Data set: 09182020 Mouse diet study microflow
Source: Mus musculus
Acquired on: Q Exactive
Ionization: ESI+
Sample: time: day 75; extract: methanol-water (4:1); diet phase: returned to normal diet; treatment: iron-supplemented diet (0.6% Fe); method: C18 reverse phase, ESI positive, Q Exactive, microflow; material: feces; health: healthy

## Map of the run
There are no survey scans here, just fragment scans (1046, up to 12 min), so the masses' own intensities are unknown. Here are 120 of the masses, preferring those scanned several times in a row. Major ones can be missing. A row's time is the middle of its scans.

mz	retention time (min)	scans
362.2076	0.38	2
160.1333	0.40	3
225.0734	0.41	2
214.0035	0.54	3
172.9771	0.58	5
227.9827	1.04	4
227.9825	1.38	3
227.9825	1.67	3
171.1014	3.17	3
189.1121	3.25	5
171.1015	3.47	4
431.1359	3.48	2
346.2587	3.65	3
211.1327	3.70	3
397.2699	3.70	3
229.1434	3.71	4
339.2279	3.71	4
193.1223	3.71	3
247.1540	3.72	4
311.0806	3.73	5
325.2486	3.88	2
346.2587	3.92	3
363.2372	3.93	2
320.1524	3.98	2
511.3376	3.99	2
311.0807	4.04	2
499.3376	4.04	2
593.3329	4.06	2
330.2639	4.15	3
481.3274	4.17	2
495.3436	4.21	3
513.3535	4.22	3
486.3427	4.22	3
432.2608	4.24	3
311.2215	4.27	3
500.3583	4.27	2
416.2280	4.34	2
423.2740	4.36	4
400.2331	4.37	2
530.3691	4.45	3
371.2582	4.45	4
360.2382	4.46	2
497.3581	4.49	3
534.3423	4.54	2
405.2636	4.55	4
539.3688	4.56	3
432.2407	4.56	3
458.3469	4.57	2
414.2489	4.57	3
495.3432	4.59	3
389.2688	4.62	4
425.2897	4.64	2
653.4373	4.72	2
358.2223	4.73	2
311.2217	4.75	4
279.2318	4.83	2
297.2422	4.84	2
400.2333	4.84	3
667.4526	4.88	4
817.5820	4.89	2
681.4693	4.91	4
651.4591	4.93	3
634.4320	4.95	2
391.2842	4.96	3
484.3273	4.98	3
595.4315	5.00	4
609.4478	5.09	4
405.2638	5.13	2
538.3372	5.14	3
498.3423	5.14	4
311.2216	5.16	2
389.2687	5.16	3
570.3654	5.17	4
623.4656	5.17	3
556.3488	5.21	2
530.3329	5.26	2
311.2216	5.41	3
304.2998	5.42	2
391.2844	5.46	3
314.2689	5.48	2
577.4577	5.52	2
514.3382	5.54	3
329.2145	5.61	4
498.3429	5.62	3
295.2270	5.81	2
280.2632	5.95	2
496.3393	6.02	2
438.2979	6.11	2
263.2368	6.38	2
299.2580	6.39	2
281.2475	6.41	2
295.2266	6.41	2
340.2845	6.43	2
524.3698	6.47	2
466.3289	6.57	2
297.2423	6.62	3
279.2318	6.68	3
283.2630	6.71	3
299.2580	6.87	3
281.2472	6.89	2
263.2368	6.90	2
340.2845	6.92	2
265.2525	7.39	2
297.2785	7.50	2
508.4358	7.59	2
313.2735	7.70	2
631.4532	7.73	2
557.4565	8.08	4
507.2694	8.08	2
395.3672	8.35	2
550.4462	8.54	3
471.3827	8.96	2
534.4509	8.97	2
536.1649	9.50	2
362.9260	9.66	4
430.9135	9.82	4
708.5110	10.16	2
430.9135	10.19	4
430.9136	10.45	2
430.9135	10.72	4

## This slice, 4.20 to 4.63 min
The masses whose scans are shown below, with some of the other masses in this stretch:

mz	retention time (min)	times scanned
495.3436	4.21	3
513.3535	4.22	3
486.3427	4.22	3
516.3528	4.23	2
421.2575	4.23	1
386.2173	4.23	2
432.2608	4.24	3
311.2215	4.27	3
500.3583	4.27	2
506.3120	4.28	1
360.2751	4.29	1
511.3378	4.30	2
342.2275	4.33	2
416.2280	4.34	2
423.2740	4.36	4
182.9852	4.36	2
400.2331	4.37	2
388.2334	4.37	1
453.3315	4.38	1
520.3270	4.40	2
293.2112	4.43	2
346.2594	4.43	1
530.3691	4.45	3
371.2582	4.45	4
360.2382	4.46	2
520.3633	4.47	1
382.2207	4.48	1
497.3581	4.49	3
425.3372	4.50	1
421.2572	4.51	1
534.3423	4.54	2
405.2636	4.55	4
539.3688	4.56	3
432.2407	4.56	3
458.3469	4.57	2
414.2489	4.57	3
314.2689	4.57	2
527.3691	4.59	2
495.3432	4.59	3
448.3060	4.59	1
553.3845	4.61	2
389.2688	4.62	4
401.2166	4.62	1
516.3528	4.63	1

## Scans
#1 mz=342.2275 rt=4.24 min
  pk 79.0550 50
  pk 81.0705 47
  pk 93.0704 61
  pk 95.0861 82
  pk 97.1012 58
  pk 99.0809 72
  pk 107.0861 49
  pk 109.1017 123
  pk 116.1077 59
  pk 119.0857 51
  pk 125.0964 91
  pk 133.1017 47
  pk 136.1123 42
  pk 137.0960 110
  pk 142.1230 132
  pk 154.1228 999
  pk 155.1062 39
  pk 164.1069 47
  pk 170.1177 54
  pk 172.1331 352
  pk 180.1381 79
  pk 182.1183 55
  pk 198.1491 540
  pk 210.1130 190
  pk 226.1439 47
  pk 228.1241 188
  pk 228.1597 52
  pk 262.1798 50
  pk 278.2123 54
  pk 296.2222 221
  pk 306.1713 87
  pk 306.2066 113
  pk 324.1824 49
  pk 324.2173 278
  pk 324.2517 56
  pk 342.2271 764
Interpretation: Ion C18H32NO5+, likely [M+H]+ of C18H31NO5; structure open. Estimated probability 0.92.
Peak formulas, by exact mass:
- 342.2271 C18H32NO5+ precursor
- 324.2173 C18H30NO4+ loss of H2O
- 306.2066 C18H28NO3+ loss of 2 H2O
- 296.2222 C17H30NO3+ loss of CH2O2
- 278.2123 C17H28NO2+ loss of CH2O2 + H2O
- 228.1597 C12H22NO3+
- 228.1241 C11H18NO4+
- 226.1439 C12H20NO3+
- 210.1130 C11H16NO3+
- 198.1491 C11H20NO2+
- 182.1183 C10H16NO2+
- 180.1381 C11H18NO+
- 172.1331 C9H18NO2+
- 170.1177 C9H16NO2+
- 164.1069 C10H14NO+
- 154.1228 C9H16NO+
- 142.1230 C8H16NO+
- 137.0960 C9H13O+
- 136.1123 C9H14N+
- 125.0964 C8H13O+
- 119.0857 C9H11+
- 116.1077 C6H14NO+
- 109.1017 C8H13+
- 107.0861 C8H11+
- 99.0809 C6H11O+
- 97.1012 C7H13+
- 95.0861 C7H11+
- 93.0704 C7H9+
- 81.0705 C6H9+
- 79.0550 C6H7+

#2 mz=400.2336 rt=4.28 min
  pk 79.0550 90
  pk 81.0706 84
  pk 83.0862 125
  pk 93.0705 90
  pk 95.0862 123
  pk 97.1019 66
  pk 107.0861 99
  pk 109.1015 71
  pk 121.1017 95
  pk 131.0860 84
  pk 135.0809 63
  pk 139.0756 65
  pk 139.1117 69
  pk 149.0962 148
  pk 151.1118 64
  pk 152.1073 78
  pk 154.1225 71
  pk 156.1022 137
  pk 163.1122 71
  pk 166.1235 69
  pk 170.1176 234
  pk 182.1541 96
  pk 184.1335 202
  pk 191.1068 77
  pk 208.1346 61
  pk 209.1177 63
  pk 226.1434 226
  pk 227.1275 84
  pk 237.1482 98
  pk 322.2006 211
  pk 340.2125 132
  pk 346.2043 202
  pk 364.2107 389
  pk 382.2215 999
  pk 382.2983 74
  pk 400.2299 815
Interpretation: Mass differences fit 3 H2O to 346.2043, C2H4O2 to 340.2125. By mass alone: 170.1176 C9H16NO2+, 166.1235 C10H16NO+, 163.1122 C11H15O+, 156.1022 C8H14NO2+, 152.1073 C9H14NO+, 151.1118 C10H15O+, 149.0962 C10H13O+, 139.1117 C9H15O+, 135.0809 C9H11O+, 131.0860 C10H11+, 109.1015 C8H13+, 107.0861 C8H11+, 97.1019 C7H13+, 95.0862 C7H11+, 93.0705 C7H9+, 83.0862 C6H11+, 81.0706 C6H9+. Formula: undetermined. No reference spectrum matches.

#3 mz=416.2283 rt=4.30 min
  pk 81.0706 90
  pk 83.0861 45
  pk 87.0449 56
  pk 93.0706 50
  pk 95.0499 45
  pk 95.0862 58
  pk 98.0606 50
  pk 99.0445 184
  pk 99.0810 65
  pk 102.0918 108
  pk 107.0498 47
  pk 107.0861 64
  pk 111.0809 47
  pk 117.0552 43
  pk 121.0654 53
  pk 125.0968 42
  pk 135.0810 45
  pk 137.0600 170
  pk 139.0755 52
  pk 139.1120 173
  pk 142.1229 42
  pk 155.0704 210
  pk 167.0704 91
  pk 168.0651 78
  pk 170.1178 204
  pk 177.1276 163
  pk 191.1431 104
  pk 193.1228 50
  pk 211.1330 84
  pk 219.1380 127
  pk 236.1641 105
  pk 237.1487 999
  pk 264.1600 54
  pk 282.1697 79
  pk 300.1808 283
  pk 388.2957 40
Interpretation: Ion formula probably C20H34NO8+. Estimated probability 0.69.
Peak formulas, by exact mass:
- 300.1808 C15H26NO5+
- 264.1600 C15H22NO3+
- 237.1487 C14H21O3+
- 219.1380 C14H19O2+
- 211.1330 C12H19O3+
- 193.1228 C12H17O2+
- 191.1431 C13H19O+
- 177.1276 C12H17O+
- 170.1178 C9H16NO2+
- 168.0651 C8H10NO3+
- 167.0704 C9H11O3+
- 155.0704 C8H11O3+
- 142.1229 C8H16NO+
- 139.1120 C9H15O+
- 139.0755 C8H11O2+
- 137.0600 C8H9O2+
- 135.0810 C9H11O+
- 125.0968 C8H13O+
- 121.0654 C8H9O+
- 117.0552 C5H9O3+
- 111.0809 C7H11O+
- 107.0861 C8H11+
- 107.0498 C7H7O+
- 102.0918 C5H12NO+
- 99.0810 C6H11O+
- 99.0445 C5H7O2+
- 98.0606 C5H8NO+
- 95.0862 C7H11+
- 95.0499 C6H7O+
- 93.0706 C7H9+
- 87.0449 C4H7O2+
- 83.0861 C6H11+
- 81.0706 C6H9+

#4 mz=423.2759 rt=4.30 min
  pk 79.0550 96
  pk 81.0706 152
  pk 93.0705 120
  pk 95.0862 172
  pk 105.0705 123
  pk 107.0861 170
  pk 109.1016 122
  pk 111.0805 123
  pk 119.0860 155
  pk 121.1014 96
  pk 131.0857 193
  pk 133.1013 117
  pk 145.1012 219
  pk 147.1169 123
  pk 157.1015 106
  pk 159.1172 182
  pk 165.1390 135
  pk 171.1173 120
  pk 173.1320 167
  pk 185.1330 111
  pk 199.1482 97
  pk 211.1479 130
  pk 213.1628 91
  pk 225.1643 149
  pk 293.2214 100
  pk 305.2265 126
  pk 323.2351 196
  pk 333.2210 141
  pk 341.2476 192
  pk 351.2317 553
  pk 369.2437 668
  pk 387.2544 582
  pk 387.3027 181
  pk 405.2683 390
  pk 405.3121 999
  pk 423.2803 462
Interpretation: Ion C24H39O6+, likely [M+H]+ of C24H38O6; structure open. Estimated probability 0.92. Class: Steroids and steroid derivatives.
Peak formulas, by exact mass:
- 423.2803 C24H39O6+ precursor
- 387.2544 C24H35O4+ loss of 2 H2O
- 369.2437 C24H33O3+ loss of 3 H2O
- 351.2317 C24H31O2+
- 341.2476 C23H33O2+
- 305.2265 C23H29+
- 225.1643 C17H21+
- 211.1479 C16H19+
- 199.1482 C15H19+
- 185.1330 C14H17+
- 173.1320 C13H17+
- 171.1173 C13H15+
- 159.1172 C12H15+
- 157.1015 C12H13+
- 147.1169 C11H15+
- 145.1012 C11H13+
- 131.0857 C10H11+
- 119.0860 C9H11+
- 111.0805 C7H11O+
- 109.1016 C8H13+
- 107.0861 C8H11+
- 105.0705 C8H9+
- 95.0862 C7H11+
- 93.0705 C7H9+
- 81.0706 C6H9+
- 79.0550 C6H7+
Structure candidates for C24H38O6 [M+H]+, most likely first:
- CC(CCC(=O)O)C1CCC2C3C(O)CC4CC(O)CCC4(C)C3C(=O)C(O)C12C 0.23
- CC(CCC(=O)O)C1CCC2C3C(=O)C(O)C4CC(O)CCC4(C)C3CC(O)C12C 0.10
- CC(CCC(=O)O)C1CCC2C3C(O)CC4CC(O)CCC4(C)C3CC(=O)OC12C 0.05
- something else 0.62

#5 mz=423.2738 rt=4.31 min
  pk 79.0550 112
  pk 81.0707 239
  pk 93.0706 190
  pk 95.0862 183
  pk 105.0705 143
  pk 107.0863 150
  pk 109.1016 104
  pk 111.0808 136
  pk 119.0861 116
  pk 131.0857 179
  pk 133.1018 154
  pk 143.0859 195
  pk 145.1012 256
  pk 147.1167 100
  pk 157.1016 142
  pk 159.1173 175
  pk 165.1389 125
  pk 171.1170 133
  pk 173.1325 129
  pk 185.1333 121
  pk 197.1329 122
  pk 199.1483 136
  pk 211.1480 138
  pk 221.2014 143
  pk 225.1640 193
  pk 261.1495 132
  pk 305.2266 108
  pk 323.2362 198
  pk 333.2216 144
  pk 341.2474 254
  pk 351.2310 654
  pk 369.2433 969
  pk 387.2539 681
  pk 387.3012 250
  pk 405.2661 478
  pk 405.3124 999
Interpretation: Ion C24H39O6+, likely [M+H]+ of C24H38O6; structure open. Estimated probability 0.85.
Peak formulas, by exact mass:
- 405.2661 C24H37O5+ loss of H2O
- 387.2539 C24H35O4+ loss of 2 H2O
- 369.2433 C24H33O3+ loss of 3 H2O
- 341.2474 C23H33O2+
- 333.2216 C24H29O+
- 305.2266 C23H29+
- 261.1495 C16H21O3+
- 225.1640 C17H21+
- 211.1480 C16H19+
- 199.1483 C15H19+
- 197.1329 C15H17+
- 185.1333 C14H17+
- 173.1325 C13H17+
- 171.1170 C13H15+
- 159.1173 C12H15+
- 157.1016 C12H13+
- 147.1167 C11H15+
- 145.1012 C11H13+
- 143.0859 C11H11+
- 131.0857 C10H11+
- 119.0861 C9H11+
- 111.0808 C7H11O+
- 109.1016 C8H13+
- 107.0863 C8H11+
- 105.0705 C8H9+
- 95.0862 C7H11+
- 93.0706 C7H9+
- 81.0707 C6H9+
- 79.0550 C6H7+
Structure candidates for C24H38O6 [M+H]+, most likely first:
- CC(CCC(=O)O)C1CCC2C3C(O)CC4CC(O)CCC4(C)C3C(=O)C(O)C12C 0.16
- CC(CCC(=O)O)C1CCC2C3C(=O)C(O)C4CC(O)CCC4(C)C3CC(O)C12C 0.13
- something else 0.71

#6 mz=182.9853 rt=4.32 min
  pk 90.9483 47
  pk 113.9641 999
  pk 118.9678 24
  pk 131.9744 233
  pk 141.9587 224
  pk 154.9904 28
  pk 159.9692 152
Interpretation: Likely inorganic or metal-containing ion. Estimated probability 0.80.

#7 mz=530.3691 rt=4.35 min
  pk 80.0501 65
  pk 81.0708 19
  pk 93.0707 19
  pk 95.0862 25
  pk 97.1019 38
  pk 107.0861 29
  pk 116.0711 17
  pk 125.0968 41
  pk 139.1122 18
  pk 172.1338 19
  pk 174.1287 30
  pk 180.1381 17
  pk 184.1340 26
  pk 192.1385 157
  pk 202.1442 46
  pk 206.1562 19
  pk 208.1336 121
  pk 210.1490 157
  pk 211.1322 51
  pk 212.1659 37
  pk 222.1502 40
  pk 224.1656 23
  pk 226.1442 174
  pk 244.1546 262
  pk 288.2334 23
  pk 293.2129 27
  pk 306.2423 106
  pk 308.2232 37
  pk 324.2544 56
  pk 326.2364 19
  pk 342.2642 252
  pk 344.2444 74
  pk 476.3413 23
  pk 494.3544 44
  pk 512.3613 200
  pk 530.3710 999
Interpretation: Ion formula probably C28H52NO8+. Estimated probability 0.87.
Peak formulas, by exact mass:
- 530.3710 C28H52NO8+ precursor
- 512.3613 C28H50NO7+ loss of H2O
- 344.2444 C18H34NO5+
- 342.2642 C19H36NO4+
- 324.2544 C19H34NO3+
- 308.2232 C18H30NO3+
- 293.2129 C18H29O3+
- 288.2334 C19H30NO+
- 244.1546 C12H22NO4+
- 226.1442 C12H20NO3+
- 224.1656 C13H22NO2+
- 222.1502 C13H20NO2+
- 212.1659 C12H22NO2+
- 210.1490 C12H20NO2+
- 208.1336 C12H18NO2+
- 202.1442 C10H20NO3+
- 192.1385 C12H18NO+
- 184.1340 C10H18NO2+
- 180.1381 C11H18NO+
- 174.1287 C12H16N+
- 172.1338 C9H18NO2+
- 139.1122 C9H15O+
- 125.0968 C8H13O+
- 116.0711 C5H10NO2+
- 107.0861 C8H11+
- 97.1019 C7H13+
- 95.0862 C7H11+
- 93.0707 C7H9+
- 81.0708 C6H9+
- 80.0501 C5H6N+

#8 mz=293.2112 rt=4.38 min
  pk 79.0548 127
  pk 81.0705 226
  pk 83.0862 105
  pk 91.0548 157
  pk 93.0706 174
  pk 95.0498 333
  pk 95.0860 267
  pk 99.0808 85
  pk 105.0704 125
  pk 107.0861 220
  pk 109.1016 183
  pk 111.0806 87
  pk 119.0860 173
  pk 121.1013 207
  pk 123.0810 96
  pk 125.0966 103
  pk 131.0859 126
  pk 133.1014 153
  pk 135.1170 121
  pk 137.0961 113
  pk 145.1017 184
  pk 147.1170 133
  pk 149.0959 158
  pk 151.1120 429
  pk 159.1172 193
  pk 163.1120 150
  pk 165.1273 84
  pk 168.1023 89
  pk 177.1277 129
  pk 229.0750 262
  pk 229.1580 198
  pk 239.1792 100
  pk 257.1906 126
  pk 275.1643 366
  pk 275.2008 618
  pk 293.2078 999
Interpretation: Mass differences fit H2O to 275.2008, 2 H2O to 257.1906, 3 H2O to 239.1792. By mass alone: 163.1120 C11H15O+, 159.1172 C12H15+, 151.1120 C10H15O+, 147.1170 C11H15+, 145.1017 C11H13+, 137.0961 C9H13O+, 135.1170 C10H15+, 131.0859 C10H11+, 125.0966 C8H13O+, 123.0810 C8H11O+, 119.0860 C9H11+, 111.0806 C7H11O+, 109.1016 C8H13+, 107.0861 C8H11+, 105.0704 C8H9+, 99.0808 C6H11O+, 95.0860 C7H11+, 95.0498 C6H7O+, 93.0706 C7H9+, 91.0548 C7H7+, 83.0862 C6H11+, 81.0705 C6H9+, 79.0548 C6H7+. Formula: undetermined. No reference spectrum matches.

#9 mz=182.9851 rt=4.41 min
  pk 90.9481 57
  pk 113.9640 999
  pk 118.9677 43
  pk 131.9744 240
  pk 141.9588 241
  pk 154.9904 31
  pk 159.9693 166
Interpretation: Likely inorganic or metal-containing ion. Estimated probability 0.80.

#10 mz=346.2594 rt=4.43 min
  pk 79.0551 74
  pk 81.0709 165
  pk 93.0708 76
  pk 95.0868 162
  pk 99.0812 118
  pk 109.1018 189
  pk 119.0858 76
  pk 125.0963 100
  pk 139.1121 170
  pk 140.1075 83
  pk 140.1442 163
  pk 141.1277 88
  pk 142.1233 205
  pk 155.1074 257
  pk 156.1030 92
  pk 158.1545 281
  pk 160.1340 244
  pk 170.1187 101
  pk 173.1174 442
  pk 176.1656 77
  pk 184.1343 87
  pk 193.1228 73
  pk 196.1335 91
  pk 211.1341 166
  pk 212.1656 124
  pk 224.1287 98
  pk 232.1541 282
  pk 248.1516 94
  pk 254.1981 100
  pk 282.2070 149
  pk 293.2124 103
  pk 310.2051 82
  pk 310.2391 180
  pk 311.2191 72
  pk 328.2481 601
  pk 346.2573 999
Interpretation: Mass differences fit 2 H2O to 310.2391. By mass alone: 173.1174 C9H17O3+, 160.1340 C8H18NO2+, 158.1545 C9H20NO+, 155.1074 C9H15O2+, 142.1233 C8H16NO+, 141.1277 C9H17O+, 140.1442 C9H18N+, 140.1075 C8H14NO+, 139.1121 C9H15O+, 125.0963 C8H13O+, 119.0858 C9H11+, 109.1018 C8H13+, 99.0812 C6H11O+. Formula: undetermined. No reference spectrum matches.

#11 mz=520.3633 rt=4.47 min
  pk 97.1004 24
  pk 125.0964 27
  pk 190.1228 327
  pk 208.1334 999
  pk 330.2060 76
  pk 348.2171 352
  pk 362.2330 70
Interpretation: The ion is best explained as C30H50NO6+.
Peak formulas, by exact mass:
- 362.2330 C21H32NO4+
- 348.2171 C20H30NO4+
- 208.1334 C12H18NO2+
- 190.1228 C12H16NO+

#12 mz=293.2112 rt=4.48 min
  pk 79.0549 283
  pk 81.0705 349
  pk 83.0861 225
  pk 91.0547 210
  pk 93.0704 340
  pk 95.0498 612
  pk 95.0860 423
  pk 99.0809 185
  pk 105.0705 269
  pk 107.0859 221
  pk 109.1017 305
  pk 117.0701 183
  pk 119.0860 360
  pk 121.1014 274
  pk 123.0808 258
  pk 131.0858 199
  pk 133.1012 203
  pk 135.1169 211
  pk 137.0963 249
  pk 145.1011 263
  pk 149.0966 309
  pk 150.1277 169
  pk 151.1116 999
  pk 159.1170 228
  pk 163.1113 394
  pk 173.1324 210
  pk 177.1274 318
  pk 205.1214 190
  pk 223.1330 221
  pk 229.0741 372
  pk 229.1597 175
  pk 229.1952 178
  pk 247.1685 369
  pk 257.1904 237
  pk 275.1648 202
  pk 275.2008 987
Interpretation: Mass differences fit H2O to 275.2008, 2 H2O to 257.1904, CH2O2 + H2O to 229.1952. By mass alone: 173.1324 C13H17+, 159.1170 C12H15+, 149.0966 C10H13O+, 145.1011 C11H13+, 137.0963 C9H13O+, 135.1169 C10H15+, 131.0858 C10H11+, 123.0808 C8H11O+, 119.0860 C9H11+, 117.0701 C9H9+, 109.1017 C8H13+, 107.0859 C8H11+, 105.0705 C8H9+, 99.0809 C6H11O+, 95.0860 C7H11+, 95.0498 C6H7O+, 93.0704 C7H9+, 91.0547 C7H7+, 83.0861 C6H11+, 81.0705 C6H9+, 79.0549 C6H7+. Formula: undetermined. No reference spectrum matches.

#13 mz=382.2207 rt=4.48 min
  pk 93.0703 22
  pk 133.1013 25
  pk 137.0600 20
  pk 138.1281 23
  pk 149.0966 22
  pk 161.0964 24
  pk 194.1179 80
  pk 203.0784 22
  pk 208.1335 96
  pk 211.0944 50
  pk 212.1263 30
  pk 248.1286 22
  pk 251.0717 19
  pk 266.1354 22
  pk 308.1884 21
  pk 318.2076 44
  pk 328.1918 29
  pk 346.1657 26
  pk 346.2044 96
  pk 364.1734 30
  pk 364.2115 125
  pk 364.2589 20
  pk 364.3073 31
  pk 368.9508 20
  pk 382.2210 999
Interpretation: Mass differences fit H2O to 364.2115. By mass alone: 149.0966 C10H13O+, 138.1281 C9H16N+, 93.0703 C7H9+. Formula: undetermined. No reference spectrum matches.

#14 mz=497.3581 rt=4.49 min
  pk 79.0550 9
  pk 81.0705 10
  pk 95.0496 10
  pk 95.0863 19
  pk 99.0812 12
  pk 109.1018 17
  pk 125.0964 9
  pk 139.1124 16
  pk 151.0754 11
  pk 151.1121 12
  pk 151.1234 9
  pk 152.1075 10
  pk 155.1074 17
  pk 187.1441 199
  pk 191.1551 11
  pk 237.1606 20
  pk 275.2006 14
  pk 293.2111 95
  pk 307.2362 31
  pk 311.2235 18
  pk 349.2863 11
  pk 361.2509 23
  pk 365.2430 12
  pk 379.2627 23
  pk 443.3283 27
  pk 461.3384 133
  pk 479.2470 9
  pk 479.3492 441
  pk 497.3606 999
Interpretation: Ion formula probably C27H49N2O6+. This scan alone may not settle the call. Estimated probability 0.78.
Peak formulas, by exact mass:
- 497.3606 C27H49N2O6+ precursor
- 479.3492 C27H47N2O5+ loss of H2O
- 461.3384 C27H45N2O4+ loss of 2 H2O
- 443.3283 C27H43N2O3+ loss of 3 H2O
- 311.2235 C18H31O4+
- 293.2111 C18H29O3+
- 237.1606 C13H21N2O2+
- 187.1441 C9H19N2O2+
- 95.0863 C7H11+

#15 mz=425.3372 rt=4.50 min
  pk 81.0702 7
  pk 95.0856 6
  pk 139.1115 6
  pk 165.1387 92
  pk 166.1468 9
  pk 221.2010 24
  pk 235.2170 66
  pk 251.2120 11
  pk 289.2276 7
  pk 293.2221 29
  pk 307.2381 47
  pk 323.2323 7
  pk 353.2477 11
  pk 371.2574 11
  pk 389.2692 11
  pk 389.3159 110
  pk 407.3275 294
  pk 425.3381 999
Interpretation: Ion C24H45N2O4+, likely [M+H]+ of C24H44N2O4; structure open. Estimated probability 0.73.
Peak formulas, by exact mass:
- 425.3381 C24H45N2O4+ precursor
- 407.3275 C24H43N2O3+ loss of H2O
- 307.2381 C18H31N2O2+
- 235.2170 C15H27N2+
- 221.2010 C14H25N2+
- 165.1387 C10H17N2+

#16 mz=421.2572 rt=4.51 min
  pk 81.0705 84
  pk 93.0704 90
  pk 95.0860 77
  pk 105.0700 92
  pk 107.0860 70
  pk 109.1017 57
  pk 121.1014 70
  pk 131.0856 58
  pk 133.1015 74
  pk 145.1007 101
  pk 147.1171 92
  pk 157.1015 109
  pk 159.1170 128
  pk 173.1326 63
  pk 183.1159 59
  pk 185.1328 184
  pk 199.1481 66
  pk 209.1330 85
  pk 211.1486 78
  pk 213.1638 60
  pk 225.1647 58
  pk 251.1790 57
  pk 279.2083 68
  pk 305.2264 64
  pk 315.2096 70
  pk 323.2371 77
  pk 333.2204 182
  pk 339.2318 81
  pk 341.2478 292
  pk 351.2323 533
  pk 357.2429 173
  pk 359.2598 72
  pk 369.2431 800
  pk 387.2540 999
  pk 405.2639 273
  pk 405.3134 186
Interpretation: Level 3: related to the [M+H]+ ion of a known compound, CC(CCC(=O)OCCCO)C1CCC2C3C(=O)CC4CC(O)CCC4(C)C3CC(=O)C12C, with -C3H6 (-42.0470 Da). So [M+H]+ of C24H36O6. The scaffold is a hypothesis.
Peak formulas, by exact mass:
- 341.2478 C23H33O2+ loss of CH4O4
- 323.2371 C23H31O+
- 305.2264 C23H29+
- 211.1486 C16H19+
- 209.1330 C16H17+
- 199.1481 C15H19+
- 185.1328 C14H17+
- 159.1170 C12H15+
- 157.1015 C12H13+
- 147.1171 C11H15+
- 145.1007 C11H13+
- 131.0856 C10H11+
- 109.1017 C8H13+
- 107.0860 C8H11+
- 105.0700 C8H9+
- 95.0860 C7H11+
- 93.0704 C7H9+

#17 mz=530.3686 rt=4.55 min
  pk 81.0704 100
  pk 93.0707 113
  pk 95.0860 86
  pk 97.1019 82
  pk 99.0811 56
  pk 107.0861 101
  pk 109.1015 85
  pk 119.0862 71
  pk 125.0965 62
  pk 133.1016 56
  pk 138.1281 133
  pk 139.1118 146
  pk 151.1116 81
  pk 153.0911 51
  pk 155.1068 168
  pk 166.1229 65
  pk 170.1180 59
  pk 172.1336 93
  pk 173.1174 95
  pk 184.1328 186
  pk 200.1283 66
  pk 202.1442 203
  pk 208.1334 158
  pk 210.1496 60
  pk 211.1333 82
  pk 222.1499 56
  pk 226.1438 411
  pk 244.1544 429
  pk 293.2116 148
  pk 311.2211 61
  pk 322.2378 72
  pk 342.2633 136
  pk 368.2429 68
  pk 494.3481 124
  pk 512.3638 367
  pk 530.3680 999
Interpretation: Ion formula probably C28H52NO8+. Estimated probability 0.69.
Peak formulas, by exact mass:
- 530.3680 C28H52NO8+ precursor
- 494.3481 C28H48NO6+ loss of 2 H2O
- 322.2378 C19H32NO3+
- 293.2116 C18H29O3+
- 244.1544 C12H22NO4+
- 226.1438 C12H20NO3+
- 222.1499 C13H20NO2+
- 211.1333 C12H19O3+
- 210.1496 C12H20NO2+
- 208.1334 C12H18NO2+
- 202.1442 C10H20NO3+
- 200.1283 C10H18NO3+
- 184.1328 C10H18NO2+
- 173.1174 C9H17O3+
- 172.1336 C9H18NO2+
- 170.1180 C9H16NO2+
- 166.1229 C10H16NO+
- 155.1068 C9H15O2+
- 153.0911 C9H13O2+
- 151.1116 C10H15O+
- 139.1118 C9H15O+
- 138.1281 C9H16N+
- 125.0965 C8H13O+
- 119.0862 C9H11+
- 109.1015 C8H13+
- 107.0861 C8H11+
- 99.0811 C6H11O+
- 97.1019 C7H13+
- 95.0860 C7H11+
- 93.0707 C7H9+
- 81.0704 C6H9+

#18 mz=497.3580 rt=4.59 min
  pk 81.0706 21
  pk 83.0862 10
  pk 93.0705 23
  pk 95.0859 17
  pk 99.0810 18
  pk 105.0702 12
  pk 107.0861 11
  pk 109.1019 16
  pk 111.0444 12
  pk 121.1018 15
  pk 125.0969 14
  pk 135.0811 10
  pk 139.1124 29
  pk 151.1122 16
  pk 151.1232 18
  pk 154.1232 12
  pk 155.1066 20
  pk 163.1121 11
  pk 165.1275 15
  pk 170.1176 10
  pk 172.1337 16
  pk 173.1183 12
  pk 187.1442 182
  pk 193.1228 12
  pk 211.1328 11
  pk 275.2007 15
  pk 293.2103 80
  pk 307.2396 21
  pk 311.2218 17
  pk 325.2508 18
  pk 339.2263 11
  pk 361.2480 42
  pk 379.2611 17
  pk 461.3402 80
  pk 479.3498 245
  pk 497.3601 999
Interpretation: Ion formula probably C27H49N2O6+. This scan alone may not settle the call. Estimated probability 0.75.
Peak formulas, by exact mass:
- 497.3601 C27H49N2O6+ precursor
- 479.3498 C27H47N2O5+ loss of H2O
- 461.3402 C27H45N2O4+ loss of 2 H2O
- 379.2611 C21H35N2O4+
- 311.2218 C18H31O4+
- 307.2396 C18H31N2O2+
- 275.2007 C18H27O2+
- 211.1328 C12H19O3+
- 193.1228 C12H17O2+
- 187.1442 C9H19N2O2+
- 173.1183 C9H17O3+
- 172.1337 C9H18NO2+
- 170.1176 C9H16NO2+
- 165.1275 C11H17O+
- 163.1121 C11H15O+
- 155.1066 C9H15O2+
- 154.1232 C9H16NO+
- 151.1232 C9H15N2+
- 151.1122 C10H15O+
- 139.1124 C9H15O+
- 135.0811 C9H11O+
- 125.0969 C8H13O+
- 111.0444 C6H7O2+
- 109.1019 C8H13+
- 107.0861 C8H11+
- 105.0702 C8H9+
- 99.0810 C6H11O+
- 95.0859 C7H11+
- 93.0705 C7H9+
- 83.0862 C6H11+
- 81.0706 C6H9+

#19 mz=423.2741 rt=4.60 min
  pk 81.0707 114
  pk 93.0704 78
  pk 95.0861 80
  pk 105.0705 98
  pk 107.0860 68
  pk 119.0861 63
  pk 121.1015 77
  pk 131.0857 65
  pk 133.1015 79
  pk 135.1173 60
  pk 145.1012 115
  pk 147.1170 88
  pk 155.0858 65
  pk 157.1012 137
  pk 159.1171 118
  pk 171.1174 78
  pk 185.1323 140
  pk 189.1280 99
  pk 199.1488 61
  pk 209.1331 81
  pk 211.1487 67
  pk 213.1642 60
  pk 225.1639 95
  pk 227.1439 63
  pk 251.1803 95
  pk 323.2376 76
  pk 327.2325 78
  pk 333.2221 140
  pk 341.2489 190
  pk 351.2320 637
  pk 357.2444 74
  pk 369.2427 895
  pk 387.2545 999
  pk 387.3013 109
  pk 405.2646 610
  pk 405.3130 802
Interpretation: Ion C24H39O6+, likely [M+H]+ of C24H38O6; structure open. Estimated probability 0.88. Class: Steroids and steroid derivatives.
Peak formulas, by exact mass:
- 405.2646 C24H37O5+ loss of H2O
- 387.2545 C24H35O4+ loss of 2 H2O
- 369.2427 C24H33O3+ loss of 3 H2O
- 357.2444 C23H33O3+
- 351.2320 C24H31O2+
- 341.2489 C23H33O2+
- 333.2221 C24H29O+
- 327.2325 C22H31O2+
- 323.2376 C23H31O+
- 227.1439 C16H19O+
- 225.1639 C17H21+
- 213.1642 C16H21+
- 211.1487 C16H19+
- 209.1331 C16H17+
- 199.1488 C15H19+
- 189.1280 C13H17O+
- 185.1323 C14H17+
- 171.1174 C13H15+
- 159.1171 C12H15+
- 157.1012 C12H13+
- 155.0858 C12H11+
- 147.1170 C11H15+
- 145.1012 C11H13+
- 135.1173 C10H15+
- 131.0857 C10H11+
- 119.0861 C9H11+
- 107.0860 C8H11+
- 105.0705 C8H9+
- 95.0861 C7H11+
- 93.0704 C7H9+
- 81.0707 C6H9+
Structure candidates for C24H38O6 [M+H]+, most likely first:
- CC(CCC(=O)O)C1CCC2C3C(O)CC4CC(O)CCC4(C)C3C(=O)C(O)C12C 0.17
- CC(CCC(=O)O)C1CCC2C3C(=O)C(O)C4CC(O)CCC4(C)C3CC(O)C12C 0.13
- something else 0.70

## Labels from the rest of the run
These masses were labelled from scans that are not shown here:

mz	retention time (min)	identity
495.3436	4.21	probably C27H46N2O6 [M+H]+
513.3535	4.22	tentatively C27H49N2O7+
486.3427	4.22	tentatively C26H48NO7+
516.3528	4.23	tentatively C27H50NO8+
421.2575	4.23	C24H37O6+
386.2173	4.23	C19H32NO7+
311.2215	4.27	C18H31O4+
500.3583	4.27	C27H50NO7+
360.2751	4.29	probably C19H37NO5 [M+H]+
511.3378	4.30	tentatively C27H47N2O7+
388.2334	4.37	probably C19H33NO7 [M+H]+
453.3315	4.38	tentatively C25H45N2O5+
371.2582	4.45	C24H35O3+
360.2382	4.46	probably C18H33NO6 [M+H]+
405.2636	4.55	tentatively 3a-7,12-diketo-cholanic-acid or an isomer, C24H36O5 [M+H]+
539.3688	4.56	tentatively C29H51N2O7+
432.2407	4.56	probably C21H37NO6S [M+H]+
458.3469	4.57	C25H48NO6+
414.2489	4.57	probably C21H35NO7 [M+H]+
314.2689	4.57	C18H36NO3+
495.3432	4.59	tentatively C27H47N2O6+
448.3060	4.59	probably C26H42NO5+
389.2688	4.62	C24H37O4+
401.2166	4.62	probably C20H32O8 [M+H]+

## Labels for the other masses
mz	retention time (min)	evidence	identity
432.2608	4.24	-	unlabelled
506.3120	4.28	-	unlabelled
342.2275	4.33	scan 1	probably C18H31NO5 [M+H]+
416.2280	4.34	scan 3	tentatively C20H34NO8+
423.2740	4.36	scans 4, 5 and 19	probably C24H38O6 [M+H]+
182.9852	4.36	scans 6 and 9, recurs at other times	probably an inorganic or metal-containing ion (perhaps background, or a peak's tail)
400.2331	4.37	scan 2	unlabelled
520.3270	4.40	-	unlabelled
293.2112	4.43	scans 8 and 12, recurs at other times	unlabelled (perhaps background, or a peak's tail)
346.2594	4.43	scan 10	unlabelled
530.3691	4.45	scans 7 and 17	tentatively C28H52NO8+
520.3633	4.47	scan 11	C30H50NO6+
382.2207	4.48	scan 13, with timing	probably [M+Na]+ of the molecule that gives 360.2382 (C18H33NO6)
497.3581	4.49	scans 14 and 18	tentatively C27H49N2O6+
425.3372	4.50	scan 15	probably C24H44N2O4 [M+H]+
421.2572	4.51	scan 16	probably C24H36O6 [M+H]+
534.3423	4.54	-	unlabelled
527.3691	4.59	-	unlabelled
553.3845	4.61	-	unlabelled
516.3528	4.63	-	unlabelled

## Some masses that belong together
- At 4.46 min, 2 masses probably come from one molecule, C18H33NO6: 360.2382 [M+H]+ and 382.2207 [M+Na]+.